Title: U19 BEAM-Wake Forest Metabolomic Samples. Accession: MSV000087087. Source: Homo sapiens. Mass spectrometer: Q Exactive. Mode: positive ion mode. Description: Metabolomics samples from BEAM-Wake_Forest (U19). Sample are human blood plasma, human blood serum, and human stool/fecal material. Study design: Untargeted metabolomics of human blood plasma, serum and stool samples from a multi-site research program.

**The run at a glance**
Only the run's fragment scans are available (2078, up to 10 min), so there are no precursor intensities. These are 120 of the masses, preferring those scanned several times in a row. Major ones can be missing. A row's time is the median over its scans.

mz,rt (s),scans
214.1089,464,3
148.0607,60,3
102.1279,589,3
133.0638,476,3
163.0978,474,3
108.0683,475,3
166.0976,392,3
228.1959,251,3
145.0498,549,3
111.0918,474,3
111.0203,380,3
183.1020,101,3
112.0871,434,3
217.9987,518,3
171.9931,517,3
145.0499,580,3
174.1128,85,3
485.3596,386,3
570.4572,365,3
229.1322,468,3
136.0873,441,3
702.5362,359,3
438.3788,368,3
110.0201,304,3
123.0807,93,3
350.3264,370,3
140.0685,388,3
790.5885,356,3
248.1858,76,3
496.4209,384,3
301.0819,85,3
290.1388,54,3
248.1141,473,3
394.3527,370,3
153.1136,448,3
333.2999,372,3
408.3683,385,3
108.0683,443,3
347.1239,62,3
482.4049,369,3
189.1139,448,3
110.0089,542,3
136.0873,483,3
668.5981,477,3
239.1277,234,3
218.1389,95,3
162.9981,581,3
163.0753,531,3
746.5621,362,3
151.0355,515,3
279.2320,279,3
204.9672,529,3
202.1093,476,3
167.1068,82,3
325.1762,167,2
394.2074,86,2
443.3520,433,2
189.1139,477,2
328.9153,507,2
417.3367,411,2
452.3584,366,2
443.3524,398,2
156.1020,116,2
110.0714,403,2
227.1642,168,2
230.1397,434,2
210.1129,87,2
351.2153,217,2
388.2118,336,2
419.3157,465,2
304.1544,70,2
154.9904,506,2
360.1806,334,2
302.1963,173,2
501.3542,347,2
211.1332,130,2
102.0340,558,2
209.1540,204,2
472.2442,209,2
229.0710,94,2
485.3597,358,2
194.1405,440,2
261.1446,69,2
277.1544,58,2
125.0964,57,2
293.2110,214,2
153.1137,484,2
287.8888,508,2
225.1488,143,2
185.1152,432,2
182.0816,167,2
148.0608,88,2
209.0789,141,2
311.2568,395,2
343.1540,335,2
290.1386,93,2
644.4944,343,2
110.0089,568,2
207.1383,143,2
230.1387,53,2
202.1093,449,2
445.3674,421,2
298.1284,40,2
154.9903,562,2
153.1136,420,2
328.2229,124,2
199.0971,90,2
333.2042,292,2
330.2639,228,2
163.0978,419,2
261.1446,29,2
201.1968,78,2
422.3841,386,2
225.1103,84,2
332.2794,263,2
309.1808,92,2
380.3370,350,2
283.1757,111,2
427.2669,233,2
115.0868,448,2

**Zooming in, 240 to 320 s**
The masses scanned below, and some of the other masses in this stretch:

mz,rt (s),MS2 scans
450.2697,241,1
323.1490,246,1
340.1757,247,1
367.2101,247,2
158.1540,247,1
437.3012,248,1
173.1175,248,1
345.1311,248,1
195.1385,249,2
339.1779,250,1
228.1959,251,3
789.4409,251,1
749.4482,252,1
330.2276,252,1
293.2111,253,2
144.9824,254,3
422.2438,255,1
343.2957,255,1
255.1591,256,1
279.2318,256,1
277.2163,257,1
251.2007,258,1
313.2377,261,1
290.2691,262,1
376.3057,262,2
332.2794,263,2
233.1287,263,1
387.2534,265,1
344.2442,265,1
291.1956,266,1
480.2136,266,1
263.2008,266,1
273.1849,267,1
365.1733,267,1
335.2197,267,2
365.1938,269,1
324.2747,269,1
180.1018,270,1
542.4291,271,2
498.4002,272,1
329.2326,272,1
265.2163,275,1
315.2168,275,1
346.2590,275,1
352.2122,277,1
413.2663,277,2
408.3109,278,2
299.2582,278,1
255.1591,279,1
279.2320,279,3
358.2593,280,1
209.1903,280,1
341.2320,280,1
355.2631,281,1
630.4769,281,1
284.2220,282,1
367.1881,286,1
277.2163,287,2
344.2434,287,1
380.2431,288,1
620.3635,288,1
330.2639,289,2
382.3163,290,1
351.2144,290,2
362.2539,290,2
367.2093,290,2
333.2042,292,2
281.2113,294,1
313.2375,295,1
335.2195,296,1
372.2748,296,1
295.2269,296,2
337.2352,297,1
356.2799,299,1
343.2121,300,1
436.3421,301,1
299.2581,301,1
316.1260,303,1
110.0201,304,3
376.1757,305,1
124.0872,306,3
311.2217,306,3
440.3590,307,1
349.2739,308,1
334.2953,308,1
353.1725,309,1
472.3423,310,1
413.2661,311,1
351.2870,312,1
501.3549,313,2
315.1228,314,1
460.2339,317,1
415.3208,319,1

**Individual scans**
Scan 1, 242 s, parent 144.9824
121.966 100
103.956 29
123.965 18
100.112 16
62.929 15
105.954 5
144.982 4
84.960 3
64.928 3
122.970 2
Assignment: Reads as inorganic or metal-containing ion.

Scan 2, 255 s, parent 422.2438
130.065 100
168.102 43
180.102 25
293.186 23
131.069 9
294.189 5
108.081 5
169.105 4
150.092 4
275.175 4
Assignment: Ion C25H32N3O3+, likely [M+H]+ of C25H31N3O3; structure open.
Assigned peaks:
  108.081 C7H10N+
  130.065 C9H8N+
  168.102 C9H14NO2+
  180.102 C10H14NO2+
  293.186 C16H25N2O3+

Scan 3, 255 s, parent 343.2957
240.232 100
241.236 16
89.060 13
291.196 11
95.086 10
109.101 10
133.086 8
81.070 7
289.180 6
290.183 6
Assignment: Ion formula C19H39N2O3+; adduct and structure open.
Assigned peaks:
  81.070 C6H9+
  95.086 C7H11+
  109.101 C8H13+
  240.232 C15H30NO+

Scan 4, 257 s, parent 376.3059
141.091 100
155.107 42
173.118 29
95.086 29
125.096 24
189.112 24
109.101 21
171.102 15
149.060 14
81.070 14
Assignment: Ion C20H42NO5+, likely [M+NH4]+ of C20H38O5; structure open. Class: Fatty Acyls.
Assigned peaks:
  81.070 C6H9+
  95.086 C7H11+
  109.101 C8H13+
  125.096 C8H13O+
  141.091 C8H13O2+
  149.060 C9H9O2+
  155.107 C9H15O2+
  171.102 C9H15O3+
  173.118 C9H17O3+
  189.112 C9H17O4+

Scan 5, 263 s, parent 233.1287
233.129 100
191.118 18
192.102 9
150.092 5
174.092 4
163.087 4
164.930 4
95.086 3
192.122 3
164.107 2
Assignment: Ion formula C13H17N2O2+; adduct and structure open.
Assigned peaks:
  95.086 C7H11+
  150.092 C9H12NO+
  163.087 C9H11N2O+
  164.107 C10H14NO+
  174.092 C11H12NO+
  191.118 C11H15N2O+
  192.102 C11H14NO2+
  233.129 C13H17N2O2+ (precursor)

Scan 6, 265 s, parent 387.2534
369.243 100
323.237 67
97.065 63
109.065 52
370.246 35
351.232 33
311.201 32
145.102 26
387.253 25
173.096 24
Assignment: Ion C24H35O4+, likely [M+H]+ of C24H34O4; structure open. Class: Steroids and steroid derivatives.
Assigned peaks:
  97.065 C6H9O+
  109.065 C7H9O+
  145.102 C11H13+
  173.096 C12H13O+
  311.201 C21H27O2+
  323.237 C23H31O+
  351.232 C24H31O2+
  369.243 C24H33O3+
  387.253 C24H35O4+ (precursor)
Chance of each structure for C24H34O4 [M+H]+:
  0.39 3,12-Dioxochol-4-en-24-oic Acid, CC(CCC(=O)O)C1CCC2C3CCC4=CC(=O)CCC4(C)C3CC(=O)C12C
  0.61 not listed

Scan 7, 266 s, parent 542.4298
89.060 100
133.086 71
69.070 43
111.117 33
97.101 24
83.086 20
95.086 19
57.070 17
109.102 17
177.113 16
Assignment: Small ions: 133.086 C6H13O3+, 111.117 C8H15+, 109.102 C8H13+, 97.101 C7H13+, 95.086 C7H11+, 89.060 C4H9O2+, 83.086 C6H11+, 69.070 C5H9+, 57.070 C4H9+. Commonly read as 133.086 (polyethylene glycol unit), 89.060 (polyethylene glycol unit), though other structures fit.

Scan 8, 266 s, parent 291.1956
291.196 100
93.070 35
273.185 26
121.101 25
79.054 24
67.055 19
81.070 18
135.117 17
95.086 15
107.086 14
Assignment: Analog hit: FA 18:3;O | [M+H-H2O]+ | delta +13.9793 | +O -H2. Ion formula C18H27O3+. Likely change: CH2 oxidized to a carbonyl. The link is tentative.
Assigned peaks:
  67.055 C5H7+
  79.054 C6H7+
  81.070 C6H9+
  93.070 C7H9+
  95.086 C7H11+
  107.086 C8H11+
  121.101 C9H13+
  135.117 C10H15+
  273.185 C18H25O2+
  291.196 C18H27O3+ (precursor)

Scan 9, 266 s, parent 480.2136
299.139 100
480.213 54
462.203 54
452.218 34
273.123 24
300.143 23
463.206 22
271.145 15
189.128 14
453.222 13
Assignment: Tentative composition C26H30N3O6+.
Assigned peaks:
  189.128 C13H17O+
  271.145 C16H19N2O2+
  273.123 C15H17N2O3+
  299.139 C17H19N2O3+
  452.218 C25H30N3O5+
  462.203 C26H28N3O5+
  480.213 C26H30N3O6+ (precursor)
Chance of each structure for C26H29N3O6 [M+H]+:
  0.05 C=CC1=C(C)C(=Cc2[nH]c(Cc3[nH]c(C=O)c(C)c3CCC(=O)O)c(CCC(=O)O)c2C)NC1=O
  0.05 C=CC1=C(C)C(=O)NC1=Cc1[nH]c(Cc2[nH]c(C=O)c(C)c2CCC(=O)O)c(CCC(=O)O)c1C
  0.90 not listed

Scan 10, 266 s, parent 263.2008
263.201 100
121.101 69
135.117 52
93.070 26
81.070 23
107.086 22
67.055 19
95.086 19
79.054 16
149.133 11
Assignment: Ion formula C17H27O2+; adduct and structure open.
Assigned peaks:
  67.055 C5H7+
  79.054 C6H7+
  81.070 C6H9+
  93.070 C7H9+
  95.086 C7H11+
  107.086 C8H11+
  121.101 C9H13+
  135.117 C10H15+
  149.133 C11H17+
  263.201 C17H27O2+ (precursor)

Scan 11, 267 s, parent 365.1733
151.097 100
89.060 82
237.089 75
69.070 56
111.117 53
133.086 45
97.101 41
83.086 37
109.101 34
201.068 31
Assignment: Tentative composition C18H30KO5+. This ion alone may not settle the call.
Assigned peaks:
  69.070 C5H9+
  83.086 C6H11+
  97.101 C7H13+
  109.101 C8H13+
  111.117 C8H15+
  151.097 C6H15O4+
  201.068 C11H14KO+
  237.089 C11H18KO3+

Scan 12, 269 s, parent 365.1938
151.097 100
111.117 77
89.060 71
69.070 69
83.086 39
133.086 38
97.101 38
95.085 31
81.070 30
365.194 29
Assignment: Tentative composition C18H30NaO6+.
Assigned peaks:
  69.070 C5H9+
  81.070 C6H9+
  83.086 C6H11+
  89.060 C4H9O2+
  95.085 C7H11+
  97.101 C7H13+
  111.117 C8H15+
  133.086 C6H13O3+
  151.097 C6H15O4+
  365.194 C18H30NaO6+ (precursor)

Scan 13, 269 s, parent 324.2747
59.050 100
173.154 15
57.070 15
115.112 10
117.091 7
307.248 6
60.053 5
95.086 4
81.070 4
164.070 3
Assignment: Ion C16H38NO5+, likely [M+NH4]+ of C16H34O5; structure open. Class: Organooxygen compounds.
Assigned peaks:
  57.070 C4H9+
  59.050 C3H7O+
  115.112 C7H15O+
  117.091 C6H13O2+
  173.154 C10H21O2+
  307.248 C16H35O5+

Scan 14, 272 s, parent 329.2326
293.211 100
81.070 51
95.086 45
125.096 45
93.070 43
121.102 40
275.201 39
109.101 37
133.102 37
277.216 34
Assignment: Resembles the [M+H]+ spectrum of FA 18:2;O (m/z 297.2424); the precursor differs by +O2. Ion C18H33O5+, neutral C18H32O5. Treat the relationship as a lead only.
Assigned peaks:
  81.070 C6H9+
  93.070 C7H9+
  95.086 C7H11+
  109.101 C8H13+
  121.102 C9H13+
  125.096 C8H13O+
  133.102 C10H13+
  275.201 C18H27O2+
  293.211 C18H29O3+

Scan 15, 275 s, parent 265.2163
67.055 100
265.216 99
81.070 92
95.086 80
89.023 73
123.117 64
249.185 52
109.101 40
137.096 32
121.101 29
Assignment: Ion formula C17H29O2+; adduct and structure open.
Assigned peaks:
  67.055 C5H7+
  81.070 C6H9+
  95.086 C7H11+
  109.101 C8H13+
  121.101 C9H13+
  123.117 C9H15+
  137.096 C9H13O+
  249.185 C16H25O2+
  265.216 C17H29O2+ (precursor)

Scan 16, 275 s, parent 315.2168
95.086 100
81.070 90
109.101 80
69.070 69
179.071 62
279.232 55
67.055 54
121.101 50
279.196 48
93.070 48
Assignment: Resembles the [M+H]+ spectrum of Nephrosteranic acid (CCCCCCCCCCCC1OC(=O)C(C)C1C(=O)O, m/z 299.2217); the precursor differs by +O. Ion C17H31O5+, neutral C17H30O5. The link is tentative.
Assigned peaks:
  67.055 C5H7+
  69.070 C5H9+
  81.070 C6H9+
  93.070 C7H9+
  95.086 C7H11+
  109.101 C8H13+
  121.101 C9H13+
  279.196 C17H27O3+

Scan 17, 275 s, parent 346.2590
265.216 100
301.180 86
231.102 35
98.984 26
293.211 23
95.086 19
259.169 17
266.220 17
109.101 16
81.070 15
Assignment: Comes out with scan 14, and together they fit one molecule, C18H32O5, as [M+H]+ there and [M+NH4]+ here. The ion is then C18H36NO5+.
Assigned peaks:
  81.070 C6H9+
  95.086 C7H11+
  109.101 C8H13+
  265.216 C17H29O2+
  293.211 C18H29O3+

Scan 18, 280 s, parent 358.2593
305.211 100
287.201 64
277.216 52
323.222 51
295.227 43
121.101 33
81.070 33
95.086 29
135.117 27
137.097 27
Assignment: Ion C19H36NO5+, likely [M+NH4]+ of C19H32O5; structure open.
Assigned peaks:
  81.070 C6H9+
  95.086 C7H11+
  121.101 C9H13+
  135.117 C10H15+
  137.097 C9H13O+
  277.216 C18H29O2+
  287.201 C19H27O2+
  295.227 C18H31O3+
  305.211 C19H29O3+
  323.222 C19H31O4+

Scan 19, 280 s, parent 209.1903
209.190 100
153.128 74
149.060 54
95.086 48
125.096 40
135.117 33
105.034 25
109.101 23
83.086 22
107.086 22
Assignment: Ion formula C14H25O+; adduct and structure open.
Assigned peaks:
  83.086 C6H11+
  95.086 C7H11+
  107.086 C8H11+
  109.101 C8H13+
  125.096 C8H13O+
  135.117 C10H15+
  153.128 C10H17O+
  209.190 C14H25O+ (precursor)

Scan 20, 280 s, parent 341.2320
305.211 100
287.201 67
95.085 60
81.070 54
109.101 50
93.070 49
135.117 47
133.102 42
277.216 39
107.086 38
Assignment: Elutes with scan 18, and together they fit one molecule, C19H32O5, as [M+NH4]+ there and [M+H]+ here. So this ion is probably C19H33O5+.
Assigned peaks:
  81.070 C6H9+
  93.070 C7H9+
  95.085 C7H11+
  107.086 C8H11+
  109.101 C8H13+
  133.102 C10H13+
  135.117 C10H15+
  287.201 C19H27O2+
  305.211 C19H29O3+

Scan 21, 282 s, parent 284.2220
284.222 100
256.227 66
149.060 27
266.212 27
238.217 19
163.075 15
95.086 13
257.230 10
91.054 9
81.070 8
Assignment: Ion formula C16H30NO3+; adduct and structure open.
Assigned peaks:
  81.070 C6H9+
  91.054 C7H7+
  95.086 C7H11+
  149.060 C9H9O2+
  238.217 C15H28NO+
  256.227 C15H30NO2+
  266.212 C16H28NO2+
  284.222 C16H30NO3+ (precursor)

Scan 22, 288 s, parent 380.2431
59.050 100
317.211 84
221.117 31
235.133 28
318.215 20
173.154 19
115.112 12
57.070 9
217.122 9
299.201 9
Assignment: Ion C21H34NO5+, likely [M+NH4]+ of C21H30O5; structure open. Class: Prenol lipids.
Assigned peaks:
  57.070 C4H9+
  59.050 C3H7O+
  115.112 C7H15O+
  173.154 C10H21O2+
  217.122 C14H17O2+
  221.117 C13H17O3+
  235.133 C14H19O3+
  299.201 C20H27O2+
  317.211 C20H29O3+

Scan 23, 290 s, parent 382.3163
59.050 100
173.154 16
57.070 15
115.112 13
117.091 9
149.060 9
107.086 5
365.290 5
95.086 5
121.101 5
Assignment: Ion C19H44NO6+, likely [M+NH4]+ of C19H40O6; structure open. Class: Organooxygen compounds.
Assigned peaks:
  57.070 C4H9+
  59.050 C3H7O+
  95.086 C7H11+
  107.086 C8H11+
  115.112 C7H15O+
  117.091 C6H13O2+
  121.101 C9H13+
  173.154 C10H21O2+
  365.290 C19H41O6+
Chance of each structure for C19H40O6 [M+NH4]+:
  0.21 5,8,11,14-tetramethyl-4,7,10,13,16-pentaoxaicosan-2-ol, CCCCOCC(C)OCC(C)OCC(C)OCC(C)OCC(C)O
  0.10 CCCCOC(C)COC(C)COC(C)COC(C)COC(C)CO
  0.06 CC(C)COC(C)COC(C)COC(C)COC(C)COC(C)CO
  0.63 not listed

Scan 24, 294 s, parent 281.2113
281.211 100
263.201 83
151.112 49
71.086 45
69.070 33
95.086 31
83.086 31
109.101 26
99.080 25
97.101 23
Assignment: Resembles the [M+H-2H2O]+ spectrum of FA 18:2;O3 (m/z 293.2111); the precursor differs by -C. That gives C17H29O3+. The formula is firmer than the structure.
Assigned peaks:
  69.070 C5H9+
  71.086 C5H11+
  83.086 C6H11+
  95.086 C7H11+
  97.101 C7H13+
  109.101 C8H13+
  151.112 C10H15O+
  263.201 C17H27O2+
  281.211 C17H29O3+ (precursor)

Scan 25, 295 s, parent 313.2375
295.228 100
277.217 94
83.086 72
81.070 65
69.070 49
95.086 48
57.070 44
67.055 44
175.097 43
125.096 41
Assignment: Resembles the [M+H-H2O]+ spectrum of 8-hydroxy-8-(3-octyloxiran-2-yl)octanoic acid (CCCCCCCCC1OC1C(O)CCCCCCC(=O)O, m/z 297.2424); the precursor differs by +O. That gives C18H33O4+. The scaffold is a hypothesis.
Assigned peaks:
  57.070 C4H9+
  67.055 C5H7+
  69.070 C5H9+
  81.070 C6H9+
  83.086 C6H11+
  95.086 C7H11+
  125.096 C8H13O+
  277.217 C18H29O2+
  295.228 C18H31O3+

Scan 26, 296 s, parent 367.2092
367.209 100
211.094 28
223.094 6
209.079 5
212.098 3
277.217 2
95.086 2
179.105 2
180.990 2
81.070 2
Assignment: Ion formula C18H32NaO6+; adduct and structure open.
Assigned peaks:
  81.070 C6H9+
  95.086 C7H11+
  179.105 C9H16NaO2+
  209.079 C9H14NaO4+
  211.094 C9H16NaO4+
  223.094 C10H16NaO4+
  367.209 C18H32NaO6+ (precursor)

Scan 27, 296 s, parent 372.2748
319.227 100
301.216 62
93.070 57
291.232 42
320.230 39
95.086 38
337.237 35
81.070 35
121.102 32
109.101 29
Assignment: Ion C20H38NO5+, likely [M+NH4]+ of C20H34O5; structure open.
Assigned peaks:
  81.070 C6H9+
  93.070 C7H9+
  95.086 C7H11+
  109.101 C8H13+
  121.102 C9H13+
  291.232 C19H31O2+
  301.216 C20H29O2+
  319.227 C20H31O3+
  337.237 C20H33O4+

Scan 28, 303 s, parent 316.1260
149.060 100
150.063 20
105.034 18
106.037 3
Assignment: Tentative composition C18H19O5+. The selected precursor is its M+1 isotope peak.

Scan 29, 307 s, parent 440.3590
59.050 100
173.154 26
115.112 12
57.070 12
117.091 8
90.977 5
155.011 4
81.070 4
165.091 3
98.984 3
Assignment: Ion C22H50NO7+, likely [M+NH4]+ of C22H46O7; structure open. Class: Organooxygen compounds.
Assigned peaks:
  57.070 C4H9+
  59.050 C3H7O+
  115.112 C7H15O+
  117.091 C6H13O2+
  173.154 C10H21O2+
Chance of each structure for C22H46O7 [M+NH4]+:
  0.44 CCCCOCC(C)OCC(C)OCC(C)OCC(C)OCC(C)OCC(C)O
  0.14 CCCCOC(C)COC(C)COC(C)COC(C)COC(C)COC(C)CO
  0.05 CC(C)COC(C)COC(C)COC(C)COC(C)COC(C)COC(C)CO
  0.37 not listed

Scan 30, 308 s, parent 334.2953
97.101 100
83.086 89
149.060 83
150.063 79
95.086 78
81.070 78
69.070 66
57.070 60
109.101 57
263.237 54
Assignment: Tentative: 9,10-Dihydroxystearic acid (C18H36O4, [M+NH4]+), CCCCCCCCC(O)C(O)CCCCCCCC(=O)O, or a close isomer. In shorthand, FA 18:0;O2. Chain, branch and double-bond positions are not determined. (Lipids and lipid-like molecules > Fatty Acyls).
Assigned peaks:
  57.070 C4H9+
  69.070 C5H9+
  81.070 C6H9+
  83.086 C6H11+
  95.086 C7H11+
  97.101 C7H13+
  109.101 C8H13+
  263.237 C18H31O+

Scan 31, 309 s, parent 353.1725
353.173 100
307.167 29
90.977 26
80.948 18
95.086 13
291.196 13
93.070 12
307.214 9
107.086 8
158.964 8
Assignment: Tentative composition C20H26NaO4+.

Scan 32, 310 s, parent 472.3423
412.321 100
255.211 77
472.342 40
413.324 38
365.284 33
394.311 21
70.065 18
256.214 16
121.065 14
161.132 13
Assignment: Ion formula C29H46NO4+; adduct and structure open. Class: Steroids and steroid derivatives.
Assigned peaks:
  70.065 C4H8N+
  121.065 C8H9O+
  161.132 C12H17+
  255.211 C19H27+
  365.284 C26H37O+
  394.311 C27H40NO+
  412.321 C27H42NO2+
  472.342 C29H46NO4+ (precursor)

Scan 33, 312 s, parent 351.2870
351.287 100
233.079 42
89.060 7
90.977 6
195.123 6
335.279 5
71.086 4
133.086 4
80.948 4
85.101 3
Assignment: Small ions: 133.086 C6H13O3+, 89.060 C4H9O2+, 85.101 C6H13+, 71.086 C5H11+. Commonly read as 89.060 (polyethylene glycol unit), though other structures fit.

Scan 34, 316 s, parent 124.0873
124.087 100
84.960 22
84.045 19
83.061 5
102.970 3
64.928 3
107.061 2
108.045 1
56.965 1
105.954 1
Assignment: Tentative composition C6H10N3+. The call may need more than this one scan.

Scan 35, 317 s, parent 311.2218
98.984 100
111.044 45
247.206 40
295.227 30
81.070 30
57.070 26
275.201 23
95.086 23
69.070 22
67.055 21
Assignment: Ion formula C18H31O4+; adduct and structure open.
Assigned peaks:
  57.070 C4H9+
  67.055 C5H7+
  69.070 C5H9+
  81.070 C6H9+
  95.086 C7H11+
  111.044 C6H7O2+
  247.206 C17H27O+
  275.201 C18H27O2+

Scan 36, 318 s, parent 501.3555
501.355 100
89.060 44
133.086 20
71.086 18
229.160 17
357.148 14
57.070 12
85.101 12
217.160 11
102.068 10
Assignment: Ion C29H50NaO5+, likely [M+Na]+ of C29H50O5; structure open. Class: Prenol lipids. This ion alone may not settle the call.
Assigned peaks:
  57.070 C4H9+
  71.086 C5H11+
  85.101 C6H13+
  217.160 C15H21O+
  229.160 C16H21O+
  501.355 C29H50NaO5+ (precursor)

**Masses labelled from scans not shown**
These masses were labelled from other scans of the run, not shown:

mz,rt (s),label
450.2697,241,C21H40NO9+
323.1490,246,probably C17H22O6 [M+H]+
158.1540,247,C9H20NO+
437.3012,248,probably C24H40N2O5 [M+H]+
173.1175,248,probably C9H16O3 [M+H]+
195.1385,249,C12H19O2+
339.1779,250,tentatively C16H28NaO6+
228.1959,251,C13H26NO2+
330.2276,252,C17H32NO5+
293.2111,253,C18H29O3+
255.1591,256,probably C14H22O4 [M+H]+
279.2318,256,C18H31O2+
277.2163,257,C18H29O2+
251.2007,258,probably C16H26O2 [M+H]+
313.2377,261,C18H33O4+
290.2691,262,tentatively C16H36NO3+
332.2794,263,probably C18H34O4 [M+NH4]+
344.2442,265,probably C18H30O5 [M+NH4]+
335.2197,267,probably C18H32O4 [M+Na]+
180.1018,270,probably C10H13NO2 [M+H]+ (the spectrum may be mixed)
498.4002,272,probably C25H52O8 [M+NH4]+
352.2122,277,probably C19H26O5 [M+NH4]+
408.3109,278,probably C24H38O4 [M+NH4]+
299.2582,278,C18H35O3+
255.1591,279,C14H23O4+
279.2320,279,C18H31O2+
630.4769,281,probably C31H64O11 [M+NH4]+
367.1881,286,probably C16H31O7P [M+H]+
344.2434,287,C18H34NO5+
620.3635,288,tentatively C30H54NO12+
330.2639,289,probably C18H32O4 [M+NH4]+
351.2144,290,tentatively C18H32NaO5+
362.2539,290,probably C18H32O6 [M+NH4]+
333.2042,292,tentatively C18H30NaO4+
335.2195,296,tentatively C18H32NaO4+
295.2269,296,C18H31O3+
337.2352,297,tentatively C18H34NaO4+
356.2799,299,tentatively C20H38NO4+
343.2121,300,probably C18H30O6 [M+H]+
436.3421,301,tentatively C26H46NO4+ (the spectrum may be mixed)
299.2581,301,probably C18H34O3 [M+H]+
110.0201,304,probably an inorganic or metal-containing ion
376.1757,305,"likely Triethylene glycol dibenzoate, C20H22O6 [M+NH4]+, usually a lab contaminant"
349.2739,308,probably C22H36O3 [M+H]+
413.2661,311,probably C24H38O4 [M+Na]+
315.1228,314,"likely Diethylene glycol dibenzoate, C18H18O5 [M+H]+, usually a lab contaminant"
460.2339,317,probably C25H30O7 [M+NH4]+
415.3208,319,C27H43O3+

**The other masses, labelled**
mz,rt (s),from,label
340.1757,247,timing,probably [M+NH4]+ of the molecule that gives 323.1490 (C17H22O6)
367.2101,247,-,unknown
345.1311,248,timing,probably [M+Na]+ of the molecule that gives 323.1490 (C17H22O6)
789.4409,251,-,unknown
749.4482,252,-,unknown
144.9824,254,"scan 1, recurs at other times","probably an inorganic or metal-containing ion (perhaps background, or a peak's tail)"
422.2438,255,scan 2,probably C25H31N3O3 [M+H]+
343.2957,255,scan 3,C19H39N2O3+
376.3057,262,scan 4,probably C20H38O5 [M+NH4]+
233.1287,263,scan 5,C13H17N2O2+
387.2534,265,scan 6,probably C24H34O4 [M+H]+
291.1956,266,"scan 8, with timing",probably [M+H-2H2O]+ of the molecule that gives 344.2442 (C18H30O5)
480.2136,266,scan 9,tentatively C26H30N3O6+
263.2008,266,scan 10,C17H27O2+
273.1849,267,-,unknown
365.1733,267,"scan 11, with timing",probably [M+K]+ of the molecule that gives 344.2442 (C18H30O5)
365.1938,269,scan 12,tentatively C18H30NaO6+
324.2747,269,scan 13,probably C16H34O5 [M+NH4]+
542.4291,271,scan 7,unknown
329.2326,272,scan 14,probably C18H32O5 [M+H]+
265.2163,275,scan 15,C17H29O2+
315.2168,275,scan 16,probably C17H30O5 [M+H]+
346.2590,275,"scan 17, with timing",probably [M+NH4]+ of the molecule that gives 329.2326 (C18H32O5)
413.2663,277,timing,probably [M+Na]+ of the molecule that gives 408.3109 (C24H38O4)
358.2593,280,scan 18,probably C19H32O5 [M+NH4]+
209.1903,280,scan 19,C14H25O+
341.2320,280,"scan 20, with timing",probably [M+H]+ of the molecule that gives 358.2593 (C19H32O5)
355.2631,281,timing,probably [M+H-2H2O]+ of the molecule that gives 408.3109 (C24H38O4)
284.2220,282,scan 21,C16H30NO3+
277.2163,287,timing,probably [M+H-2H2O]+ of the molecule that gives 330.2639 (C18H32O4)
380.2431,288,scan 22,probably C21H30O5 [M+NH4]+
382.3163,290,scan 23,probably C19H40O6 [M+NH4]+
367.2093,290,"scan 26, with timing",probably [M+Na]+ of the molecule that gives 362.2539 (C18H32O6)
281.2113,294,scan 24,C17H29O3+
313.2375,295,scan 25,C18H33O4+
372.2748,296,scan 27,probably C20H34O5 [M+NH4]+
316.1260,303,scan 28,perhaps an isotope peak of C18H19O5+
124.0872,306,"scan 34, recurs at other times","tentatively C6H10N3+ (perhaps background, or a peak's tail)"
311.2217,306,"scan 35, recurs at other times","C18H31O4+ (perhaps background, or a peak's tail)"
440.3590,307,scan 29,probably C22H46O7 [M+NH4]+
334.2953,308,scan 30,"tentatively 9,10-Dihydroxystearic acid or an isomer, C18H36O4 [M+NH4]+"
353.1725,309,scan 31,tentatively C20H26NaO4+
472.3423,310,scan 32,C29H46NO4+
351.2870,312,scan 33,unknown
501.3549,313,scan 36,probably C29H50O5 [M+Na]+

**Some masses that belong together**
- At 246 s, 3 masses probably come from one molecule, C17H22O6: 323.1490 [M+H]+, 345.1311 [M+Na]+ and 340.1757 [M+NH4]+.
- At 265 s, 3 masses probably come from one molecule, C18H30O5: 344.2442 [M+NH4]+, 365.1733 [M+K]+ and 291.1956 [M+H-2H2O]+.
- At 272 s, 2 masses probably come from one molecule, C18H32O5: 329.2326 [M+H]+ and 346.2590 [M+NH4]+.
- At 278 s, 3 masses probably come from one molecule, C24H38O4: 408.3109 [M+NH4]+, 413.2663 [M+Na]+ and 355.2631 [M+H-2H2O]+.
- At 280 s, 2 masses probably come from one molecule, C19H32O5: 358.2593 [M+NH4]+ and 341.2320 [M+H]+.
- At 289 s, 2 masses probably come from one molecule, C18H32O4: 330.2639 [M+NH4]+ and 277.2163 [M+H-2H2O]+.
- At 290 s, 2 masses probably come from one molecule, C18H32O6: 362.2539 [M+NH4]+ and 367.2093 [M+Na]+.